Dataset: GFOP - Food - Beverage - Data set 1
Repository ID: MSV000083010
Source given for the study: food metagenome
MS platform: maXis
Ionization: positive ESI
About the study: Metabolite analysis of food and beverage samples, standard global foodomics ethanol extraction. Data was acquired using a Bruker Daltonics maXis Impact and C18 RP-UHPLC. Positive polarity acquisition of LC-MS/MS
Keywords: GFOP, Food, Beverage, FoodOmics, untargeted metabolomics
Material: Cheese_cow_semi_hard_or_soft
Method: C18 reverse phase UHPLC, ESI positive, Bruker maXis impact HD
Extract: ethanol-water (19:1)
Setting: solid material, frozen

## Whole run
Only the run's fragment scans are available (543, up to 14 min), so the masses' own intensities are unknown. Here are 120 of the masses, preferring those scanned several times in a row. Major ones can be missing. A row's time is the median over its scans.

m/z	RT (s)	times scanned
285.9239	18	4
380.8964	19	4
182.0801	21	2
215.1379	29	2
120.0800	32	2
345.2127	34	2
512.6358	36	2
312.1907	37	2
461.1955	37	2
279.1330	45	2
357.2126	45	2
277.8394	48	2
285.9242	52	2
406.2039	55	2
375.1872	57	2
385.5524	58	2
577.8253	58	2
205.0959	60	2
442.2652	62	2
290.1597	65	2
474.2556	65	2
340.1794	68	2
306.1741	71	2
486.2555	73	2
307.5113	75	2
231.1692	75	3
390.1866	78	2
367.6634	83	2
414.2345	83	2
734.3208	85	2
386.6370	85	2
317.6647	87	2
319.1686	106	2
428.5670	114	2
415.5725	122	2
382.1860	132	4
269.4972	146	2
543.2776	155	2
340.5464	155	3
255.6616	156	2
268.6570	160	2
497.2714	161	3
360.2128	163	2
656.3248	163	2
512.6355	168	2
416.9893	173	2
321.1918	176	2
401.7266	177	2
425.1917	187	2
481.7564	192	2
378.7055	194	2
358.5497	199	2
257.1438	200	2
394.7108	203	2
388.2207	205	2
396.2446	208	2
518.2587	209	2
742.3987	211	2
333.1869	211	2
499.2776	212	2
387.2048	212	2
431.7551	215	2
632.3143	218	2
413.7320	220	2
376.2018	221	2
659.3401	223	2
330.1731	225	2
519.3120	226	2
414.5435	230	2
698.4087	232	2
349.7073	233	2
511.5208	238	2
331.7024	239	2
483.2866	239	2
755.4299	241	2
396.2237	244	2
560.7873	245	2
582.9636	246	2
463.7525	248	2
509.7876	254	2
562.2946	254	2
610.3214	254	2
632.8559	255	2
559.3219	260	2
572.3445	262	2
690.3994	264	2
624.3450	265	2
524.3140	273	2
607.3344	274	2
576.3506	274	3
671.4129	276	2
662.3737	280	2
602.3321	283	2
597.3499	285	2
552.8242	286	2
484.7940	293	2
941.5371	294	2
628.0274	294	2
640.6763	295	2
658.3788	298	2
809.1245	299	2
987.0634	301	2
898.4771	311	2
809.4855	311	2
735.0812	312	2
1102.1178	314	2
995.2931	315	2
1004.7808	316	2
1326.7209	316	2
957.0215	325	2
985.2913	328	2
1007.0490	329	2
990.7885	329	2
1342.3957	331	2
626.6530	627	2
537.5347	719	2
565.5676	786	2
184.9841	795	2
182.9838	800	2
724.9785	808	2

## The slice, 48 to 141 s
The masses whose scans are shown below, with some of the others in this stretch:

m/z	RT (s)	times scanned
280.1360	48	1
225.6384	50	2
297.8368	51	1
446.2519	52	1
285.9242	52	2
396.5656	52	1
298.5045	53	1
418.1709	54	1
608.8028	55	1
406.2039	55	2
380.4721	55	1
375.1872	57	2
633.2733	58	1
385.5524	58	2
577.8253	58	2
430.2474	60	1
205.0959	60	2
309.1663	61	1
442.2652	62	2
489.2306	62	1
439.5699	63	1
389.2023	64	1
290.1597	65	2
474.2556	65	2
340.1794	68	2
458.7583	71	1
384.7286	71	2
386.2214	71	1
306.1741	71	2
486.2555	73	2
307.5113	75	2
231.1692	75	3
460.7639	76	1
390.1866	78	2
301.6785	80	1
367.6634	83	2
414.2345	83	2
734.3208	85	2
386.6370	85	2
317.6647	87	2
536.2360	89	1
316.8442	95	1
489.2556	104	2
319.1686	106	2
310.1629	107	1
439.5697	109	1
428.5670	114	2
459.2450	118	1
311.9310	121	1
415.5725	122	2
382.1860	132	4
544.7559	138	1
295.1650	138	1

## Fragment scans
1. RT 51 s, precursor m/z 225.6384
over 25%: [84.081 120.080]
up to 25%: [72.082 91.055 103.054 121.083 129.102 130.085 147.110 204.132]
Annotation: Formula: undetermined. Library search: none.

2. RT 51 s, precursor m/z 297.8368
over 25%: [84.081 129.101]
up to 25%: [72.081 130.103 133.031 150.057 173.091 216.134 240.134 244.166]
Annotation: By mass alone: 84.081 C5H10N+, 72.081 C4H10N+. Often a marker: 84.081 (lysine or pipecolate immonium); isomers are possible. Formula: undetermined. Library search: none.

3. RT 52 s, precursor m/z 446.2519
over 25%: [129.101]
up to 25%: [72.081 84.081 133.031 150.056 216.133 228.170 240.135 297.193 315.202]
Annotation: Ion formula probably C20H36N3O8+. This scan alone may not settle the call. (p = 0.73).
Peak formulas, by exact mass:
  m/z 72.081 C4H10N+
  m/z 84.081 C5H10N+
  m/z 216.133 C9H18N3O3+
  m/z 228.170 C11H22N3O2+
  m/z 240.135 C11H18N3O3+

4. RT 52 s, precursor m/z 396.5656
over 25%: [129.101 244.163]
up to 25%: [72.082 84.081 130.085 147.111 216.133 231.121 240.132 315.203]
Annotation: By mass alone: 84.081 C5H10N+, 72.082 C4H10N+. Often a marker: 84.081 (lysine or pipecolate immonium); isomers are possible. Formula: undetermined. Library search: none.

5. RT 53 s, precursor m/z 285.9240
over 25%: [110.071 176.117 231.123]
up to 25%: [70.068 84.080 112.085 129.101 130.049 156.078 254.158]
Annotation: By mass alone: 84.080 C5H10N+. Often a marker: 84.080 (lysine or pipecolate immonium); isomers are possible. Formula: undetermined. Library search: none.

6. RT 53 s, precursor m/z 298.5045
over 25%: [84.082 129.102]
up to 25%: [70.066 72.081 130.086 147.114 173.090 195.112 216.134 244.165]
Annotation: By mass alone: 84.082 C5H10N+, 72.081 C4H10N+. Often a marker: 84.082 (lysine or pipecolate immonium); isomers are possible. Formula: undetermined. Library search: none.

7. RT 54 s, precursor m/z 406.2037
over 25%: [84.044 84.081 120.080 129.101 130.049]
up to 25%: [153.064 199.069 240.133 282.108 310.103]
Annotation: By mass alone: 130.049 C5H8NO3+, 120.080 C8H10N+, 84.081 C5H10N+, 84.044 C4H6NO+. Often a marker: 120.080 (phenylalanine immonium), 84.081 (lysine or pipecolate immonium), 84.044 (glutamate or glutamine fragment); isomers are possible. Formula: undetermined. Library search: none.

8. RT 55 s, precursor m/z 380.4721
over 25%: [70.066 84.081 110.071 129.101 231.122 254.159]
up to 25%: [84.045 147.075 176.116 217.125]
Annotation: By mass alone: 110.071 C5H8N3+, 84.081 C5H10N+, 84.045 C4H6NO+, 70.066 C4H8N+. Often a marker: 110.071 (histidine immonium), 84.081 (lysine or pipecolate immonium), 84.045 (glutamate or glutamine fragment); isomers are possible. Formula: undetermined. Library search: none.

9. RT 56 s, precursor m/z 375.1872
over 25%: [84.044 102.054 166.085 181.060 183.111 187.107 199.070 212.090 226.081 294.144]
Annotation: [M+H]+ of C15H26N4O7; a weak lead is Glu-Asn-Leu, CC(C)CC(NC(=O)C(CC(N)=O)NC(=O)C(N)CCC(=O)O)C(=O)O or something close to it. (p = 0.51).
Peak formulas, by exact mass:
  m/z 84.044 C4H6NO+
  m/z 102.054 C4H8NO2+
  m/z 166.085 C7H10N4O+•
  m/z 181.060 C8H9N2O3+
  m/z 187.107 C8H15N2O3+
  m/z 199.070 C8H11N2O4+
  m/z 226.081 C9H12N3O4+
  m/z 294.144 C14H20N3O4+
Chance of each structure for C15H26N4O7 [M+H]+:
  0.21 Glu-Asn-Leu, CC(C)CC(NC(=O)C(CC(N)=O)NC(=O)C(N)CCC(=O)O)C(=O)O
  0.07 Glu-Asn-Ile, CCC(C)C(NC(=O)C(CC(N)=O)NC(=O)C(N)CCC(=O)O)C(=O)O
  0.72 something else

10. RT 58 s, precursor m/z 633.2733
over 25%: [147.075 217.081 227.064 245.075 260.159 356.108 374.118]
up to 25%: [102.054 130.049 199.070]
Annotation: By mass alone: 102.054 C4H8NO2+. Formula: undetermined. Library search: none.

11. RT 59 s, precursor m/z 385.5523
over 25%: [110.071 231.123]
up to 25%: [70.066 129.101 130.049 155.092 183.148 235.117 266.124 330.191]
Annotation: By mass alone: 110.071 C5H8N3+, 70.066 C4H8N+. Often a marker: 110.071 (histidine immonium); isomers are possible. Formula: undetermined. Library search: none.

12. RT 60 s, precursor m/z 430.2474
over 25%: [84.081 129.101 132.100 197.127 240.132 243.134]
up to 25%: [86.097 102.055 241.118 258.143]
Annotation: By mass alone: 102.055 C4H8NO2+, 86.097 C5H12N+, 84.081 C5H10N+. Often a marker: 86.097 (leucine or isoleucine immonium), 84.081 (lysine or pipecolate immonium); isomers are possible. Formula: undetermined. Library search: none.

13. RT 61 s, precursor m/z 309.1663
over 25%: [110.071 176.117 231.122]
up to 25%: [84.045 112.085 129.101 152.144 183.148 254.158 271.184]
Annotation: By mass alone: 110.071 C5H8N3+, 84.045 C4H6NO+. Often a marker: 110.071 (histidine immonium), 84.045 (glutamate or glutamine fragment); isomers are possible. Formula: undetermined. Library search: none.

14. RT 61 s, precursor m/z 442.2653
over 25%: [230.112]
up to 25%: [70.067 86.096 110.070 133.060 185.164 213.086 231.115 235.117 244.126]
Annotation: Ion C20H36N5O6+, likely [M+H]+ of C20H35N5O6; structure open. (p = 0.96).
Peak formulas, by exact mass:
  m/z 86.096 C5H12N+
  m/z 110.070 C5H8N3+
  m/z 133.060 C4H9N2O3+
  m/z 185.164 C10H21N2O+
  m/z 213.086 C9H13N2O4+
  m/z 230.112 C9H16N3O4+
  m/z 235.117 C10H19O6+
  m/z 244.126 C5H18N5O6+
Chance of each structure for C20H35N5O6 [M+H]+:
  0.10 CCC(C)C(N)C(=O)NC(C(=O)N1CCCC1C(=O)NC(CC(N)=O)C(=O)O)C(C)C (in silico)
  0.07 CC(C)CC(N)C(=O)NC(C(=O)N1CCCC1C(=O)NC(CC(N)=O)C(=O)O)C(C)C (in silico)
  0.83 something else

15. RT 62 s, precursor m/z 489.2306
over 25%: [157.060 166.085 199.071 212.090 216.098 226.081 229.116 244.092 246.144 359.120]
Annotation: [M+H]+ of C19H32N6O9; a weak lead is CCC(C)C(NC(=O)C(CC(N)=O)NC(=O)C(CCC(=O)O)NC(=O)C(N)CC(N)=O)C(=O)O or something close to it. (p = 0.52).
Peak formulas, by exact mass:
  m/z 157.060 C6H9N2O3+
  m/z 166.085 C7H10N4O+•
  m/z 199.071 C8H11N2O4+
  m/z 216.098 C8H14N3O4+
  m/z 229.116 C8H15N5O3+•
  m/z 244.092 C9H14N3O5+
  m/z 246.144 C10H20N3O4+
  m/z 359.120 C13H19N4O8+
Chance of each structure for C19H32N6O9 [M+H]+:
  0.25 CCC(C)C(NC(=O)C(CC(N)=O)NC(=O)C(CCC(=O)O)NC(=O)C(N)CC(N)=O)C(=O)O
  0.08 CC(C)CC(NC(=O)C(CC(N)=O)NC(=O)C(CCC(=O)O)NC(=O)C(N)CC(N)=O)C(=O)O (in silico)
  0.67 something else

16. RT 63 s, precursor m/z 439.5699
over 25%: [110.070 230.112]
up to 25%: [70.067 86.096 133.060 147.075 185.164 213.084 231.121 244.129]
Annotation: By mass alone: 147.075 C5H11N2O3+, 86.096 C5H12N+. Often a marker: 86.096 (leucine or isoleucine immonium); isomers are possible. Formula: undetermined. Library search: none.

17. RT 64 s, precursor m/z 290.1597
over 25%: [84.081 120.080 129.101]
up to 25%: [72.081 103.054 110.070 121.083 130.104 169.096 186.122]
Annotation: Ion formula probably C13H24NO6+. The call may need more than this one scan.

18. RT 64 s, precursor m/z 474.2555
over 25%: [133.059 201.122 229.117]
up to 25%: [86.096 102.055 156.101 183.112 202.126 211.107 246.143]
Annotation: The ion is C20H36N5O8+. (p = 1.00).
Peak formulas, by exact mass:
  m/z 86.096 C5H12N+
  m/z 102.055 C4H8NO2+
  m/z 156.101 C8H14NO2+
  m/z 211.107 C10H15N2O3+

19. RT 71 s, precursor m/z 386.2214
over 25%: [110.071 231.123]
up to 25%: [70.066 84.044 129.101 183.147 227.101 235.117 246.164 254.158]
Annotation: By mass alone: 110.071 C5H8N3+, 84.044 C4H6NO+, 70.066 C4H8N+. Often a marker: 110.071 (histidine immonium), 70.066 (proline immonium); isomers are possible. Formula: undetermined. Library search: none.

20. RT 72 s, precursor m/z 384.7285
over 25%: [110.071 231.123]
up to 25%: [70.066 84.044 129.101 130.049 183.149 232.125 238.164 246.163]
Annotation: By mass alone: 110.071 C5H8N3+, 84.044 C4H6NO+, 70.066 C4H8N+. Often a marker: 110.071 (histidine immonium), 70.066 (proline immonium); isomers are possible. Formula: undetermined. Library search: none.

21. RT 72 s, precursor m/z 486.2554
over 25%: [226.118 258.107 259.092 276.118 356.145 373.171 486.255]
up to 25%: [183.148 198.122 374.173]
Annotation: Ion C21H36N5O8+, likely [M+H]+ of C21H35N5O8; structure open. (p = 1.00). Likely class: Polypeptides.
Peak formulas, by exact mass:
  m/z 183.148 C10H19N2O+
  m/z 226.118 C10H16N3O3+
  m/z 258.107 C10H16N3O5+
  m/z 259.092 C10H15N2O6+
  m/z 276.118 C10H18N3O6+
  m/z 356.145 C15H22N3O7+
  m/z 373.171 C15H25N4O7+
  m/z 486.255 precursor
Chance of each structure for C21H35N5O8 [M+H]+:
  0.11 CCC(C)C(N)C(=O)N1CCCC1C(=O)NC(CCC(N)=O)C(=O)NC(CCC(=O)O)C(=O)O (in silico)
  0.06 CC(C)CC(N)C(=O)N1CCCC1C(=O)NC(CCC(N)=O)C(=O)NC(CCC(=O)O)C(=O)O (in silico)
  0.83 something else

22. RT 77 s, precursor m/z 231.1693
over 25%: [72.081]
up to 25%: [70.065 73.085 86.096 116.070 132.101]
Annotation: The ion is C11H23N2O3+. (p = 1.00). Likely class: Carboxylic acids and derivatives.
Peak formulas, by exact mass:
  m/z 72.081 C4H10N+
  m/z 86.096 C5H12N+
  m/z 116.070 C5H10NO2+
  m/z 132.101 C6H14NO2+ (loss of C5H9NO)

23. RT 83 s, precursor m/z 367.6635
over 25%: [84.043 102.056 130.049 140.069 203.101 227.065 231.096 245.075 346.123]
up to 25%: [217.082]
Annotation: By mass alone: 102.056 C4H8NO2+. Formula: undetermined. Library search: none.

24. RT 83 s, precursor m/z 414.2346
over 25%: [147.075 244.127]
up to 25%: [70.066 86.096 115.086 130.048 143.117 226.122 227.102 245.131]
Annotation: Ion C18H32N5O6+, likely [M+H]+ of C18H31N5O6; structure open. (p = 0.99). Likely class: Polypeptides.
Peak formulas, by exact mass:
  m/z 86.096 C5H12N+
  m/z 143.117 C7H15N2O+
  m/z 227.102 C10H15N2O4+
Chance of each structure for C18H31N5O6 [M+H]+:
  0.06 CC(C)CC(NC(=O)CN)C(=O)N1CCCC1C(=O)NC(CCC(N)=O)C(=O)O (in silico)
  0.05 CCC(C)C(NC(=O)CN)C(=O)N1CCCC1C(=O)NC(CCC(N)=O)C(=O)O (in silico)
  0.89 something else

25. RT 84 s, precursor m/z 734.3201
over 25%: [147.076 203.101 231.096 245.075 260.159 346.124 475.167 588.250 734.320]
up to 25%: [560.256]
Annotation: Ion C29H48N7O15+, likely [M+H]+ of C29H47N7O15; structure open. (p = 0.95).
Peak formulas, by exact mass:
  m/z 147.076 C5H11N2O3+
  m/z 734.320 precursor

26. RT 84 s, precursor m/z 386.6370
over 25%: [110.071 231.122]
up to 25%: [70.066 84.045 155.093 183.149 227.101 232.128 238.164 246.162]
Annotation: By mass alone: 110.071 C5H8N3+, 84.045 C4H6NO+, 70.066 C4H8N+. Often a marker: 110.071 (histidine immonium), 84.045 (glutamate or glutamine fragment), 70.066 (proline immonium); isomers are possible. Formula: undetermined. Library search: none.

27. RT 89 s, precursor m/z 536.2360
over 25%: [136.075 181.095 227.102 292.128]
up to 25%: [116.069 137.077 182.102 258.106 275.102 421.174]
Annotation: Ion C24H34N5O9+, likely [M+H]+ of C24H33N5O9; structure open. (p = 0.98).
Peak formulas, by exact mass:
  m/z 227.102 C10H15N2O4+
  m/z 275.102 C14H15N2O4+
  m/z 292.128 C14H18N3O4+
  m/z 421.174 C19H25N4O7+
Chance of each structure for C24H33N5O9 [M+H]+:
  0.23 NC(=O)CCC(NC(=O)C(N)Cc1ccc(O)cc1)C(=O)NC(CCC(=O)O)C(=O)N1CCCC1C(=O)O (in silico)
  0.77 something else

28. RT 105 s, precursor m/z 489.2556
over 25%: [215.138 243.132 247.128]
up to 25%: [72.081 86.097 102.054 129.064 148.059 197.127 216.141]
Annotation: The ion is C21H37N4O9+. (p = 1.00). Likely class: Polypeptides.
Peak formulas, by exact mass:
  m/z 72.081 C4H10N+
  m/z 86.097 C5H12N+
  m/z 102.054 C4H8NO2+
  m/z 215.138 C10H19N2O3+
  m/z 243.132 C11H19N2O4+
  m/z 247.128 C10H19N2O5+

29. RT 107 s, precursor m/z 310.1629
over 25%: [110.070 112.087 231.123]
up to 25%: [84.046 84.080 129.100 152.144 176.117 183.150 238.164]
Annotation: By mass alone: 152.144 C10H18N+, 112.087 C5H10N3+, 84.080 C5H10N+. Often a marker: 84.080 (lysine or pipecolate immonium); isomers are possible. Formula: undetermined. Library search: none.

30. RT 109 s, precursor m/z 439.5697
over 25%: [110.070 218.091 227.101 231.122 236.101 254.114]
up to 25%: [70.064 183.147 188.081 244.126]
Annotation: By mass alone: 70.064 C4H8N+. Often a marker: 70.064 (proline immonium); isomers are possible. Formula: undetermined. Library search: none.

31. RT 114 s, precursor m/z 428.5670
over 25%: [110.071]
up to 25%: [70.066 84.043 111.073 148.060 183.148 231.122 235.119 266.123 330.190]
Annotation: By mass alone: 110.071 C5H8N3+, 70.066 C4H8N+. Often a marker: 110.071 (histidine immonium); isomers are possible. Formula: undetermined. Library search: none.

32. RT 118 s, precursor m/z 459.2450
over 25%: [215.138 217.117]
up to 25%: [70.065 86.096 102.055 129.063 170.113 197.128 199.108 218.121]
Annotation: The ion is C20H35N4O8+. (p = 0.93). Likely class: Polypeptides.
Peak formulas, by exact mass:
  m/z 70.065 C4H8N+
  m/z 86.096 C5H12N+
  m/z 102.055 C4H8NO2+
  m/z 197.128 C10H17N2O2+
  m/z 215.138 C10H19N2O3+
  m/z 217.117 C9H17N2O4+

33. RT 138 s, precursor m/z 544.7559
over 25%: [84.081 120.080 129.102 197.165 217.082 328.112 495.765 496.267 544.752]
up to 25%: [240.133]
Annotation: By mass alone: 84.081 C5H10N+. Often a marker: 84.081 (lysine or pipecolate immonium); isomers are possible. Formula: undetermined. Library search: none.

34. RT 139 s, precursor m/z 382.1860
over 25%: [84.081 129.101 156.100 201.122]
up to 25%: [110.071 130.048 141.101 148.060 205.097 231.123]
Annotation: By mass alone: 84.081 C5H10N+. Often a marker: 84.081 (lysine or pipecolate immonium); isomers are possible. Formula: undetermined. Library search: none.

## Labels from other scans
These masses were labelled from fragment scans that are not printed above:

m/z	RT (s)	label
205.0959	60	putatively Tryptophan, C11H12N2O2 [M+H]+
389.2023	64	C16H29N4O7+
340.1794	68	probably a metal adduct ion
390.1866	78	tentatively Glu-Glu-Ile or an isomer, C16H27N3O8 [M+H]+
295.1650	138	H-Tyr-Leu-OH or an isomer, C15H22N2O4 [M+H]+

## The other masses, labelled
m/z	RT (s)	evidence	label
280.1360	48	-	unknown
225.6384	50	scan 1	unknown
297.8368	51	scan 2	unknown
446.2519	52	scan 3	tentatively C20H36N3O8+
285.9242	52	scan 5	unknown
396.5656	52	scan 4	unknown
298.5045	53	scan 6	unknown
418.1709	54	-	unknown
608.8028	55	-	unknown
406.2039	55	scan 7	unknown
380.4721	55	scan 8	unknown
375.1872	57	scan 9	tentatively Glu-Asn-Leu or an isomer, C15H26N4O7 [M+H]+
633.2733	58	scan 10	unknown
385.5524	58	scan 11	unknown
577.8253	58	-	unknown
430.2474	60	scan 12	unknown
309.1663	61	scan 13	unknown
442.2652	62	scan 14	probably C20H35N5O6 [M+H]+
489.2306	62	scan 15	tentatively CCC(C)C(NC(=O)C(CC(N)=O)NC(=O)C(CCC(=O)O)NC(=O)C(N)CC(N)=O)C(=O)O or an isomer, C19H32N6O9 [M+H]+
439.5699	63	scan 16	unknown
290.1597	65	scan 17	tentatively C13H24NO6+
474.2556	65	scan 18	C20H36N5O8+
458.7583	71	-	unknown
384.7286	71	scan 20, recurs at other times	unknown (perhaps background, or a peak's tail)
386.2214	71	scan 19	unknown
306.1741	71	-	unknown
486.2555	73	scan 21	probably C21H35N5O8 [M+H]+
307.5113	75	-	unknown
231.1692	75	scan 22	C11H23N2O3+
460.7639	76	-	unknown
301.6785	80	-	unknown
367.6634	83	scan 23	unknown
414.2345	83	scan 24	probably C18H31N5O6 [M+H]+
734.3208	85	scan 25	probably C29H47N7O15 [M+H]+
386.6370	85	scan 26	unknown
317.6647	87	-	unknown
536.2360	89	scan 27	probably C24H33N5O9 [M+H]+
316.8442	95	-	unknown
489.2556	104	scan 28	C21H37N4O9+
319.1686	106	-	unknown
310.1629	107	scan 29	unknown
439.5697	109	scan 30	unknown
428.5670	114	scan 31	unknown
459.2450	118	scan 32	C20H35N4O8+
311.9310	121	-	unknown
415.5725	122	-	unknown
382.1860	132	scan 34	unknown
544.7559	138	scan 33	unknown